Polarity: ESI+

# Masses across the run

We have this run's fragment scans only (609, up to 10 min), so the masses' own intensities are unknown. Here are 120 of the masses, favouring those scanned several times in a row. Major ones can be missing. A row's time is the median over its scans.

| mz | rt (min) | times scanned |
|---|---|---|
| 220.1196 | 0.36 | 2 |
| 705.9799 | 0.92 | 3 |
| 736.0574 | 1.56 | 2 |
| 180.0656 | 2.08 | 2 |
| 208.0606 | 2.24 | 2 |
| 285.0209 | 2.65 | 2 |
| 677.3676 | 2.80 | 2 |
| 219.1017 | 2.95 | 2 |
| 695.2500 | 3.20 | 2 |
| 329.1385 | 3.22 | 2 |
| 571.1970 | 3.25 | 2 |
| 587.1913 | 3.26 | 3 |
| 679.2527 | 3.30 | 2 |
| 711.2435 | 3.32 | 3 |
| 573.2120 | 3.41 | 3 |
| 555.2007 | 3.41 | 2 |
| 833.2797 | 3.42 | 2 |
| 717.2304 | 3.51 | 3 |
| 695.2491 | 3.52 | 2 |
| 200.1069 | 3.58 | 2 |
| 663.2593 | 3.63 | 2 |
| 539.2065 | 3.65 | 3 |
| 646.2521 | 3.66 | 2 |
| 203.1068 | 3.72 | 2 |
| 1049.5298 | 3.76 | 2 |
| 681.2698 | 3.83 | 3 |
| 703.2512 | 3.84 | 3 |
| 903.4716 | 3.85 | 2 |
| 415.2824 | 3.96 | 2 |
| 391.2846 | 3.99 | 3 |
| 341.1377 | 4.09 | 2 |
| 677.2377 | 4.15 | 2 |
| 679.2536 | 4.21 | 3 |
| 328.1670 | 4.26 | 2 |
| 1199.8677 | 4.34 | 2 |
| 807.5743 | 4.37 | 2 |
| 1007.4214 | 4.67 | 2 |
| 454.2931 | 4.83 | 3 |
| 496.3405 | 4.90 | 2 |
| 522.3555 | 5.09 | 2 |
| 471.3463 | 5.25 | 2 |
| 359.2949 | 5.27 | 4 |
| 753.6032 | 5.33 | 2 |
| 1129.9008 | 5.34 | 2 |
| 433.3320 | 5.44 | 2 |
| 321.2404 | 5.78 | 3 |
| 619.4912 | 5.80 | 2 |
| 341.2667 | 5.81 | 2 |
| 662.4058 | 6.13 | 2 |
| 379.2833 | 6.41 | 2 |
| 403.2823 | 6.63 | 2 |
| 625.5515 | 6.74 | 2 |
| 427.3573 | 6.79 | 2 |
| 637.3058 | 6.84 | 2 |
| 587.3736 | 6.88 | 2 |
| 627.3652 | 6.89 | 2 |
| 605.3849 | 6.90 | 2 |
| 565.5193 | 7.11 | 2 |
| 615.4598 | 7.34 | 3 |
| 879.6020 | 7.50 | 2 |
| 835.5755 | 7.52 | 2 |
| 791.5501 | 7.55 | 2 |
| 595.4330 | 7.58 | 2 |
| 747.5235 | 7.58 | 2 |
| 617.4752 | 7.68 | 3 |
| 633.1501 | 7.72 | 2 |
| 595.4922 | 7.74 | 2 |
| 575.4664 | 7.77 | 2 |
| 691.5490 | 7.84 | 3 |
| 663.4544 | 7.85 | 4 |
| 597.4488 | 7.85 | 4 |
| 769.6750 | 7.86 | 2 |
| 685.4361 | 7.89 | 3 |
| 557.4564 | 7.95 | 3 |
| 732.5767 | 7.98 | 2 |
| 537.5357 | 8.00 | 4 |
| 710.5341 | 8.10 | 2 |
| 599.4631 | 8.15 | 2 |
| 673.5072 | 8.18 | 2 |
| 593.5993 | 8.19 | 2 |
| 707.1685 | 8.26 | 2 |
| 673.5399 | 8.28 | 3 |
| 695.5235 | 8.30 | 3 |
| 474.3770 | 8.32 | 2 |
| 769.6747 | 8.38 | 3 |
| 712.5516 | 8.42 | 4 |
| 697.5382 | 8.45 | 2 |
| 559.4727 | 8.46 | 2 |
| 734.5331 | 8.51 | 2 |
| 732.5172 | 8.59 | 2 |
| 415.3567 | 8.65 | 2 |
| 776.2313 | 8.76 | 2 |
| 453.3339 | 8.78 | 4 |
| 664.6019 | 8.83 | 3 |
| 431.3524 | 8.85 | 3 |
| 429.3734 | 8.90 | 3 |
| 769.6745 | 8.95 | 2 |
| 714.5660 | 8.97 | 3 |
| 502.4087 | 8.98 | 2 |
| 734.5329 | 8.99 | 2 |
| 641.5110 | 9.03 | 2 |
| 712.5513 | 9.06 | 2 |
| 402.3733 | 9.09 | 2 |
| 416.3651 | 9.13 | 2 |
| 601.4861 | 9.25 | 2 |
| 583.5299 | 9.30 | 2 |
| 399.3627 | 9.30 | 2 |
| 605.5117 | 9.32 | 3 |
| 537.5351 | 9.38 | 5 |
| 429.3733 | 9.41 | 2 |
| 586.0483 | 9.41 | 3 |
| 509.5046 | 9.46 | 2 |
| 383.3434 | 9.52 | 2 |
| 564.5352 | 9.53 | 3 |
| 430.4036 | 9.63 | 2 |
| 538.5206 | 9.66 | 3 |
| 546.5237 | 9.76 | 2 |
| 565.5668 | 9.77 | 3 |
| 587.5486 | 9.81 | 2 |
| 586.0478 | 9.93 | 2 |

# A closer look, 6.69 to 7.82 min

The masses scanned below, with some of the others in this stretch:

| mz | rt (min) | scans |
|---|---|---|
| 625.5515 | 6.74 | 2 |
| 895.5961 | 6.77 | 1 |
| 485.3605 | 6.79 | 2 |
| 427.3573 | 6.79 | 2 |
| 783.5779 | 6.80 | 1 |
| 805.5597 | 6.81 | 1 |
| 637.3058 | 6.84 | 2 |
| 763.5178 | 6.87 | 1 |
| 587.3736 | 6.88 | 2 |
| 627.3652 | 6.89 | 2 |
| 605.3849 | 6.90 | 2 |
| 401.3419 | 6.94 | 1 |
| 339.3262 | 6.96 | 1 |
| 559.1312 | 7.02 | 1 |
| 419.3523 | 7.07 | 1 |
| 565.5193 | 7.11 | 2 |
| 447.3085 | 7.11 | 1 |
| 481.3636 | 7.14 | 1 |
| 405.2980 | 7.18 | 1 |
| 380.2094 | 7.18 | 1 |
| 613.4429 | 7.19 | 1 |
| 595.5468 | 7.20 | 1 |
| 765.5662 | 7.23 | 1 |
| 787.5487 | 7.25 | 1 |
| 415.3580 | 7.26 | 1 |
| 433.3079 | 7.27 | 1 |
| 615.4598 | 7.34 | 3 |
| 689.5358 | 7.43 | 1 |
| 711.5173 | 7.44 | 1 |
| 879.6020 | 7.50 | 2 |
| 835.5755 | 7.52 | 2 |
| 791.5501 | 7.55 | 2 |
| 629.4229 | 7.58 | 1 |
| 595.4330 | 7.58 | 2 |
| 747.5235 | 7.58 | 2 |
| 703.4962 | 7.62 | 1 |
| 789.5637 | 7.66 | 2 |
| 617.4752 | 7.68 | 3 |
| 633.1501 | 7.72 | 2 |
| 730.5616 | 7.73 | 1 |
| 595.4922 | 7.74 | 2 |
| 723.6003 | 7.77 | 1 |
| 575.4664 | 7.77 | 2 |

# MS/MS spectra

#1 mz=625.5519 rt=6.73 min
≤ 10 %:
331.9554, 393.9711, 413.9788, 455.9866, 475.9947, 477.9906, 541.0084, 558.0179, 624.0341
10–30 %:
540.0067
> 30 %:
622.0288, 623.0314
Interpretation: Composition C37H73N2O5+; not identified further. Much of the strong signal is not assigned to this ion.

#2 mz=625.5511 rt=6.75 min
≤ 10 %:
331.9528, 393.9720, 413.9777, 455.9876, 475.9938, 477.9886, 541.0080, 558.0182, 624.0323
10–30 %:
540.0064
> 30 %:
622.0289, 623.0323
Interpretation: Composition C37H73N2O5+; not identified further. Much of the strong signal is not assigned to this ion.

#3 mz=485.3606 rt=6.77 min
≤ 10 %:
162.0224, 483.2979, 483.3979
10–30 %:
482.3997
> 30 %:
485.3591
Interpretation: Composition C29H50NaO4+; not identified further. Another ion of the same compound would help confirm this.

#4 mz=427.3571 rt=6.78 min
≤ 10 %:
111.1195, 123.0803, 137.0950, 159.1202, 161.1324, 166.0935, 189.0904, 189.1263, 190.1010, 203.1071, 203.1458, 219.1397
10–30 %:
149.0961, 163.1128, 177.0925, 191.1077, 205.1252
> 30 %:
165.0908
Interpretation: Likely formula C29H46O2 ([M+H]+, ion C29H47O2+). Likely class: Prenol lipids. This scan alone may not settle the call.
Peak formulas, by exact mass: m/z 203.1071 C13H15O2+; m/z 189.0904 C12H13O2+; m/z 165.0908 C10H13O2+; m/z 163.1128 C11H15O+; m/z 161.1324 C12H17+; m/z 149.0961 C10H13O+; m/z 123.0803 C8H11O+
Chance of each structure for C29H46O2 [M+H]+: CC(C)=CCCC(C)=CCCC(C)CCCC1(C)CCc2c(C)c(O)c(C)c(C)c2O1, p=12%; not listed, p=88%

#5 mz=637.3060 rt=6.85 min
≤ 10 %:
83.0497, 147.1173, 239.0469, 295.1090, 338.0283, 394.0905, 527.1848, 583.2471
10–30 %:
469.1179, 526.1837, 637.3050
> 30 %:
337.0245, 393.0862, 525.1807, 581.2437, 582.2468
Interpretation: Best ion formula, uncertain: C33H51O8P2+.
Peak formulas, by exact mass: m/z 637.3050 C33H51O8P2+ precursor; m/z 581.2437 C29H43O8P2+; m/z 525.1807 C25H35O8P2+; m/z 469.1179 C21H27O8P2+; m/z 393.0862 C15H23O8P2+; m/z 337.0245 C11H15O8P2+; m/z 239.0469 C11H12O4P+; m/z 147.1173 C11H15+
Chance of each structure for C33H50O8P2 [M+H]+: CC(C)(C)c1ccc(OP2(=O)OCC3(CO2)COP(=O)(Oc2ccc(C(C)(C)C)cc2C(C)(C)C)OC3)c(C(C)(C)C)c1, p=47%; not listed, p=53%

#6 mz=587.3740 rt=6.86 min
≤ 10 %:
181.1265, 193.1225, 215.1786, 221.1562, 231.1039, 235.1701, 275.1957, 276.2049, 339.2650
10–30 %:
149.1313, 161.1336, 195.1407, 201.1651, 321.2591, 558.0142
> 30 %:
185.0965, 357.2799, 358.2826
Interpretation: Best ion formula, uncertain: C38H51O5+. Another ion of the same compound would help confirm this.
Peak formulas, by exact mass: m/z 357.2799 C24H37O2+; m/z 235.1701 C15H23O2+; m/z 215.1786 C16H23+; m/z 193.1225 C12H17O2+; m/z 185.0965 C13H13O+

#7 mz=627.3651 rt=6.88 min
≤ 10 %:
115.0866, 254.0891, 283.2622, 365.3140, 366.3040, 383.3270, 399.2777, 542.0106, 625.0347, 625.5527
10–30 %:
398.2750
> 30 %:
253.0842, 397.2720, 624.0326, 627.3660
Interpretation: Best ion formula, uncertain: C38H52NaO6+.
Peak formulas, by exact mass: m/z 627.3660 C38H52NaO6+ precursor; m/z 397.2720 C24H38NaO3+; m/z 253.0842 C14H14NaO3+

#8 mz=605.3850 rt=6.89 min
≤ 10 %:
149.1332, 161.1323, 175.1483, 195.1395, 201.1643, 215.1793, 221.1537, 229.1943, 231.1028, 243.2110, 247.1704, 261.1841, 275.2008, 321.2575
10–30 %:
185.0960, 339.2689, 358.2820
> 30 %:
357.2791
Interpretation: Likely formula C38H52O6 ([M+H]+, ion C38H53O6+).
Peak formulas, by exact mass: m/z 357.2791 C24H37O2+; m/z 339.2689 C24H35O+; m/z 321.2575 C24H33+; m/z 275.2008 C18H27O2+; m/z 261.1841 C17H25O2+; m/z 243.2110 C18H27+; m/z 229.1943 C17H25+; m/z 221.1537 C14H21O2+; m/z 215.1793 C16H23+; m/z 201.1643 C15H21+; m/z 185.0960 C13H13O+; m/z 175.1483 C13H19+; m/z 161.1323 C12H17+; m/z 149.1332 C11H17+
Chance of each structure for C38H52O6 [M+H]+: COc1ccc2cc(C(C)C(=O)OC3CCC4(C)C(CCC5C4CC(O)C4(C)C(C(C)CCC(=O)O)CCC54)C3)ccc2c1 (in silico), p=17%; not listed, p=83%

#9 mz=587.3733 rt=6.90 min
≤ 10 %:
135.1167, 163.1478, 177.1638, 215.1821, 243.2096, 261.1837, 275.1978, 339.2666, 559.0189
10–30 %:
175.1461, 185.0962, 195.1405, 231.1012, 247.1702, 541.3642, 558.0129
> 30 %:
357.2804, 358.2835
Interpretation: Appears at about the same time as scan 8, and the two masses fit one molecule, C38H52O6, as [M+H]+ there and [M+H-H2O]+ here. The ion is then C38H51O5+.

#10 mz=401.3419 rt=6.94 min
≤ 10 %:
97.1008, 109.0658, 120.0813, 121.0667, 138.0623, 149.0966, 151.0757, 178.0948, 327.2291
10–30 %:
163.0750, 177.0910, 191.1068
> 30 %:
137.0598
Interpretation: Composition C27H45O2+; not identified further. Likely class: Prenol lipids.
Peak formulas, by exact mass: m/z 191.1068 C12H15O2+; m/z 177.0910 C11H13O2+; m/z 163.0750 C10H11O2+; m/z 137.0598 C8H9O2+

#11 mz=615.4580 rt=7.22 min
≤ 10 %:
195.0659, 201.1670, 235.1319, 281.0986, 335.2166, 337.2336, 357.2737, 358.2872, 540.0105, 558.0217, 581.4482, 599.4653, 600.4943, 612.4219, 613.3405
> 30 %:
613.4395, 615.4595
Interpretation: Best ion formula, uncertain: C36H64NaO6+. This scan alone may not settle the call.

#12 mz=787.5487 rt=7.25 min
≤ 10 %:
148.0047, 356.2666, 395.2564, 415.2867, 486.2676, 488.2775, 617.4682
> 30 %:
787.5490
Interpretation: Best ion formula, uncertain: C48H76NaO7+. Another ion of the same compound would help confirm this.

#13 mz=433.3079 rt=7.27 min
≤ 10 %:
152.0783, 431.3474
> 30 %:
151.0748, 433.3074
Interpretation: Likely formula C28H42O2 ([M+Na]+, ion C28H42NaO2+). Another ion of the same compound would help confirm this.
Peak formulas, by exact mass: m/z 433.3074 C28H42NaO2+ precursor; m/z 151.0748 C9H11O2+

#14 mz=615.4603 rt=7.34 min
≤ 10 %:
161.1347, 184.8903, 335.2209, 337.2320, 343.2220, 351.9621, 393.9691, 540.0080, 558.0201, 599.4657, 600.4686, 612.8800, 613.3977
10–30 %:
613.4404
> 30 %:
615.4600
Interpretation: Best ion formula, uncertain: C36H64NaO6+. This scan alone may not settle the call.

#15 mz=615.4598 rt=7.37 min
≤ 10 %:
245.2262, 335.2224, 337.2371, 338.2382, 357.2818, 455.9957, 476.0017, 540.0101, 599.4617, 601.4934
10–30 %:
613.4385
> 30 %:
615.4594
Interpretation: Best ion formula, uncertain: C36H64NaO6+. This scan alone may not settle the call.

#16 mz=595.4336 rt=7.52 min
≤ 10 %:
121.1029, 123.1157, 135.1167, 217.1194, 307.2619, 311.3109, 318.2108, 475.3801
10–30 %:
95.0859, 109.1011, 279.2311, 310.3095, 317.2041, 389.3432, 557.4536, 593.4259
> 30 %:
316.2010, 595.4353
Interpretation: Best ion formula, uncertain: C36H60NaO5+. Another ion of the same compound would help confirm this.

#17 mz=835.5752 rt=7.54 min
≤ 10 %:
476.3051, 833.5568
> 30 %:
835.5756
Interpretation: Composition C42H84NaO14+; not identified further. Another ion of the same compound would help confirm this.

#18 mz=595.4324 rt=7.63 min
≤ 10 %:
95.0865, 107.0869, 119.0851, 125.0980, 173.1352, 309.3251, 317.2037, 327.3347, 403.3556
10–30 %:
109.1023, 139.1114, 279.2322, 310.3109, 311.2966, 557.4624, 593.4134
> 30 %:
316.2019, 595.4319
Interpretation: By mass alone: 139.1114 C9H15O+, 119.0851 C9H11+. Formula: undetermined. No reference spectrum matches.

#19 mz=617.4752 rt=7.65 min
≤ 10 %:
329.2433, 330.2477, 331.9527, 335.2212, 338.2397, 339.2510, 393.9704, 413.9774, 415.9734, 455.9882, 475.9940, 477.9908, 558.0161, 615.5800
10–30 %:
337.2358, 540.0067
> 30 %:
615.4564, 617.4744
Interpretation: Best ion formula, uncertain: C36H66NaO6+. This scan alone may not settle the call.

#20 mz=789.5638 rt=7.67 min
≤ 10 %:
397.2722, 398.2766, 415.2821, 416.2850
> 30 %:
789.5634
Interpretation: Likely CC(CCC(=O)O)C1CCC2C3C(O)CC4CC(OC(=O)CCC(C)C5CCC6C7CCC8CC(O)CCC8(C)C7CC(O)C56C)CCC4(C)C3CCC12C or a close isomer (C48H78O7, [M+Na]+). Likely class: Steroids and steroid derivatives.
Peak formulas, by exact mass: m/z 789.5634 C48H78NaO7+ precursor; m/z 415.2821 C24H40NaO4+; m/z 397.2722 C24H38NaO3+
Chance of each structure for C48H78O7 [M+Na]+: CC(CCC(=O)O)C1CCC2C3C(O)CC4CC(OC(=O)CCC(C)C5CCC6C7CCC8CC(O)CCC8(C)C7CC(O)C56C)CCC4(C)C3CCC12C, p=18%; CC(CCC(=O)OC1CCC2(C)C(CCC3C2CC(O)C2(C)C(C(C)CCC(=O)O)CCC32)C1)C1CCC2C3CCC4CC(O)CCC4(C)C3CC(O)C12C, p=10%; CC(CCC(=O)OC1CCC2(C)C(C1)CC(O)C1C2CCC2(C)C(C(C)CCC(=O)O)CCC12)C1CCC2C3C(O)CC4CC(O)CCC4(C)C3CCC12C, p=7%; CC(CCC(=O)OC1CC2CC(O)CCC2(C)C2CCC3(C)C(C(C)CCC(=O)O)CCC3C12)C1CCC2C3C(O)CC4CC(O)CCC4(C)C3CCC12C, p=4%; CC(CCC(=O)OC1CCC2(C)C(CCC3C2CC(O)C2(C)C(C(C)CCC(=O)O)CCC32)C1)C1CCC2C3C(O)CC4CC(O)CCC4(C)C3CCC12C, p=3%; not listed, p=58%

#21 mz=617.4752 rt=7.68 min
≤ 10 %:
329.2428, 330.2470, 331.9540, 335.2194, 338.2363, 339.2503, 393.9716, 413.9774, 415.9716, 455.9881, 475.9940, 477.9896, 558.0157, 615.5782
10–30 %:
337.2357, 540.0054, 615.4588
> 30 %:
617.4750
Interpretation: Best ion formula, uncertain: C36H66NaO6+. This scan alone may not settle the call.

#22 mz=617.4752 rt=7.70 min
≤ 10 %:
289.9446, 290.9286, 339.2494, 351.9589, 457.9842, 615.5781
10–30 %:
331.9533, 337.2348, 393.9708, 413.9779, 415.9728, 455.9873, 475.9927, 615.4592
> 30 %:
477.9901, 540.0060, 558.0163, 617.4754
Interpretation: Best ion formula, uncertain: C36H66NaO6+. This scan alone may not settle the call. Much of the strong signal is not assigned to this ion.

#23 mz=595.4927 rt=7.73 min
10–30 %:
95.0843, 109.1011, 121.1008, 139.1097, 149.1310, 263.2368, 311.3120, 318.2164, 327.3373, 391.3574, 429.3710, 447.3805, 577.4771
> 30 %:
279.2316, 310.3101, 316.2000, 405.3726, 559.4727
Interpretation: Best ion formula, uncertain: C36H67O6+. This scan alone may not settle the call.

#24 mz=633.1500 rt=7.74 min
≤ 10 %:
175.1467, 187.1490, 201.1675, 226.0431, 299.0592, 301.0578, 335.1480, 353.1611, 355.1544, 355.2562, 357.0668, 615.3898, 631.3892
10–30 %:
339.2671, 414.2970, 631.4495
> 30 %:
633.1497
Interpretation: Reads as siloxane background ion. This scan alone may not settle the call.

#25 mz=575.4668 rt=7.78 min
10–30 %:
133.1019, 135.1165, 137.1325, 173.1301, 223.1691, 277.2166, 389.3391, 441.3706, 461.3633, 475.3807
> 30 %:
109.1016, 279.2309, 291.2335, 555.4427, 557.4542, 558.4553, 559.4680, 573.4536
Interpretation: Best ion formula, uncertain: C36H63O5+.

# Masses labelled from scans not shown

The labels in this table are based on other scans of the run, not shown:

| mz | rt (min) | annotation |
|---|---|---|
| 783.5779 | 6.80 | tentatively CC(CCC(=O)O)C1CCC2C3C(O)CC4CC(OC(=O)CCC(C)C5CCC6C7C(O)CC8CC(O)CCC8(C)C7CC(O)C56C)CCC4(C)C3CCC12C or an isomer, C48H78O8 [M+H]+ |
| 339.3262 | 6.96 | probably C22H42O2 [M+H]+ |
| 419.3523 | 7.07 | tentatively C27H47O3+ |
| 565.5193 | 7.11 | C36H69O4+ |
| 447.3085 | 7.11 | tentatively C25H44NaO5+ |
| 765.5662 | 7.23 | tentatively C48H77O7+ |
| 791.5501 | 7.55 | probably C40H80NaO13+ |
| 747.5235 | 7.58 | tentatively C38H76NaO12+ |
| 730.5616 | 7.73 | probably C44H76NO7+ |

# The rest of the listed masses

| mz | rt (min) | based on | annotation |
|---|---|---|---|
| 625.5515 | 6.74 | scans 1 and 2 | probably C37H73N2O5+ (the spectrum may be mixed) |
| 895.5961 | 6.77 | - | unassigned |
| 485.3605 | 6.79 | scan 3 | probably C29H50NaO4+ |
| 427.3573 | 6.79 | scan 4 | probably C29H46O2 [M+H]+ |
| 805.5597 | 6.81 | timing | probably [M+Na]+ of the molecule that gives 783.5779 (C48H78O8) |
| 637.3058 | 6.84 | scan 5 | tentatively C33H51O8P2+ |
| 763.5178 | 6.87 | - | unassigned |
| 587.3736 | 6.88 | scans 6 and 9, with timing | probably [M+H-H2O]+ of the molecule that gives 605.3849 (C38H52O6) |
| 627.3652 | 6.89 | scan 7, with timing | probably [M+Na]+ of the molecule that gives 605.3849 (C38H52O6) |
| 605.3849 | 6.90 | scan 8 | probably C38H52O6 [M+H]+ |
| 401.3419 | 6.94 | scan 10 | C27H45O2+ |
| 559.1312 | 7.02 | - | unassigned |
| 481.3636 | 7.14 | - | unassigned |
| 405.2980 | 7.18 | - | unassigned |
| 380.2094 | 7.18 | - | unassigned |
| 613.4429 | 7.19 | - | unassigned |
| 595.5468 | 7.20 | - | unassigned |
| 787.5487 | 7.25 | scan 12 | tentatively C48H76NaO7+ |
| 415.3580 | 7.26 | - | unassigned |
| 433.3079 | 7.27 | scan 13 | probably C28H42O2 [M+Na]+ |
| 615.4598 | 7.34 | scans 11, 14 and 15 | tentatively C36H64NaO6+ |
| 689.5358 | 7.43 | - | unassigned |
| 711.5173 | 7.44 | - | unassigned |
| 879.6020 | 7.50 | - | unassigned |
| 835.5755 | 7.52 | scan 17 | probably C42H84NaO14+ |
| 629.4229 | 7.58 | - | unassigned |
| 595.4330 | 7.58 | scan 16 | tentatively C36H60NaO5+ |
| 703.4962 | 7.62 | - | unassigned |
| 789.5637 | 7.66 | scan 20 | likely CC(CCC(=O)O)C1CCC2C3C(O)CC4CC(OC(=O)CCC(C)C5CCC6C7CCC8CC(O)CCC8(C)C7CC(O)C56C)CCC4(C)C3CCC12C or an isomer, C48H78O7 [M+Na]+ |
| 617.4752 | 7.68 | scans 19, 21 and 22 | tentatively C36H66NaO6+ |
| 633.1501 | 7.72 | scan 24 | probably a siloxane background ion |
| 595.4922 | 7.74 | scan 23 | tentatively C36H67O6+ |
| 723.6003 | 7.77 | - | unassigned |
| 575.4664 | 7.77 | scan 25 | tentatively C36H63O5+ |

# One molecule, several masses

- At 6.80 min, 2 masses probably come from one molecule, tentatively CC(CCC(=O)O)C1CCC2C3C(O)CC4CC(OC(=O)CCC(C)C5CCC6C7C(O)CC8CC(O)CCC8(C)C7CC(O)C56C)CCC4(C)C3CCC12C or an isomer (C48H78O8): 783.5779 [M+H]+ and 805.5597 [M+Na]+.
- At 6.90 min, 3 masses probably come from one molecule, C38H52O6: 605.3849 [M+H]+, 627.3652 [M+Na]+ and 587.3736 [M+H-H2O]+.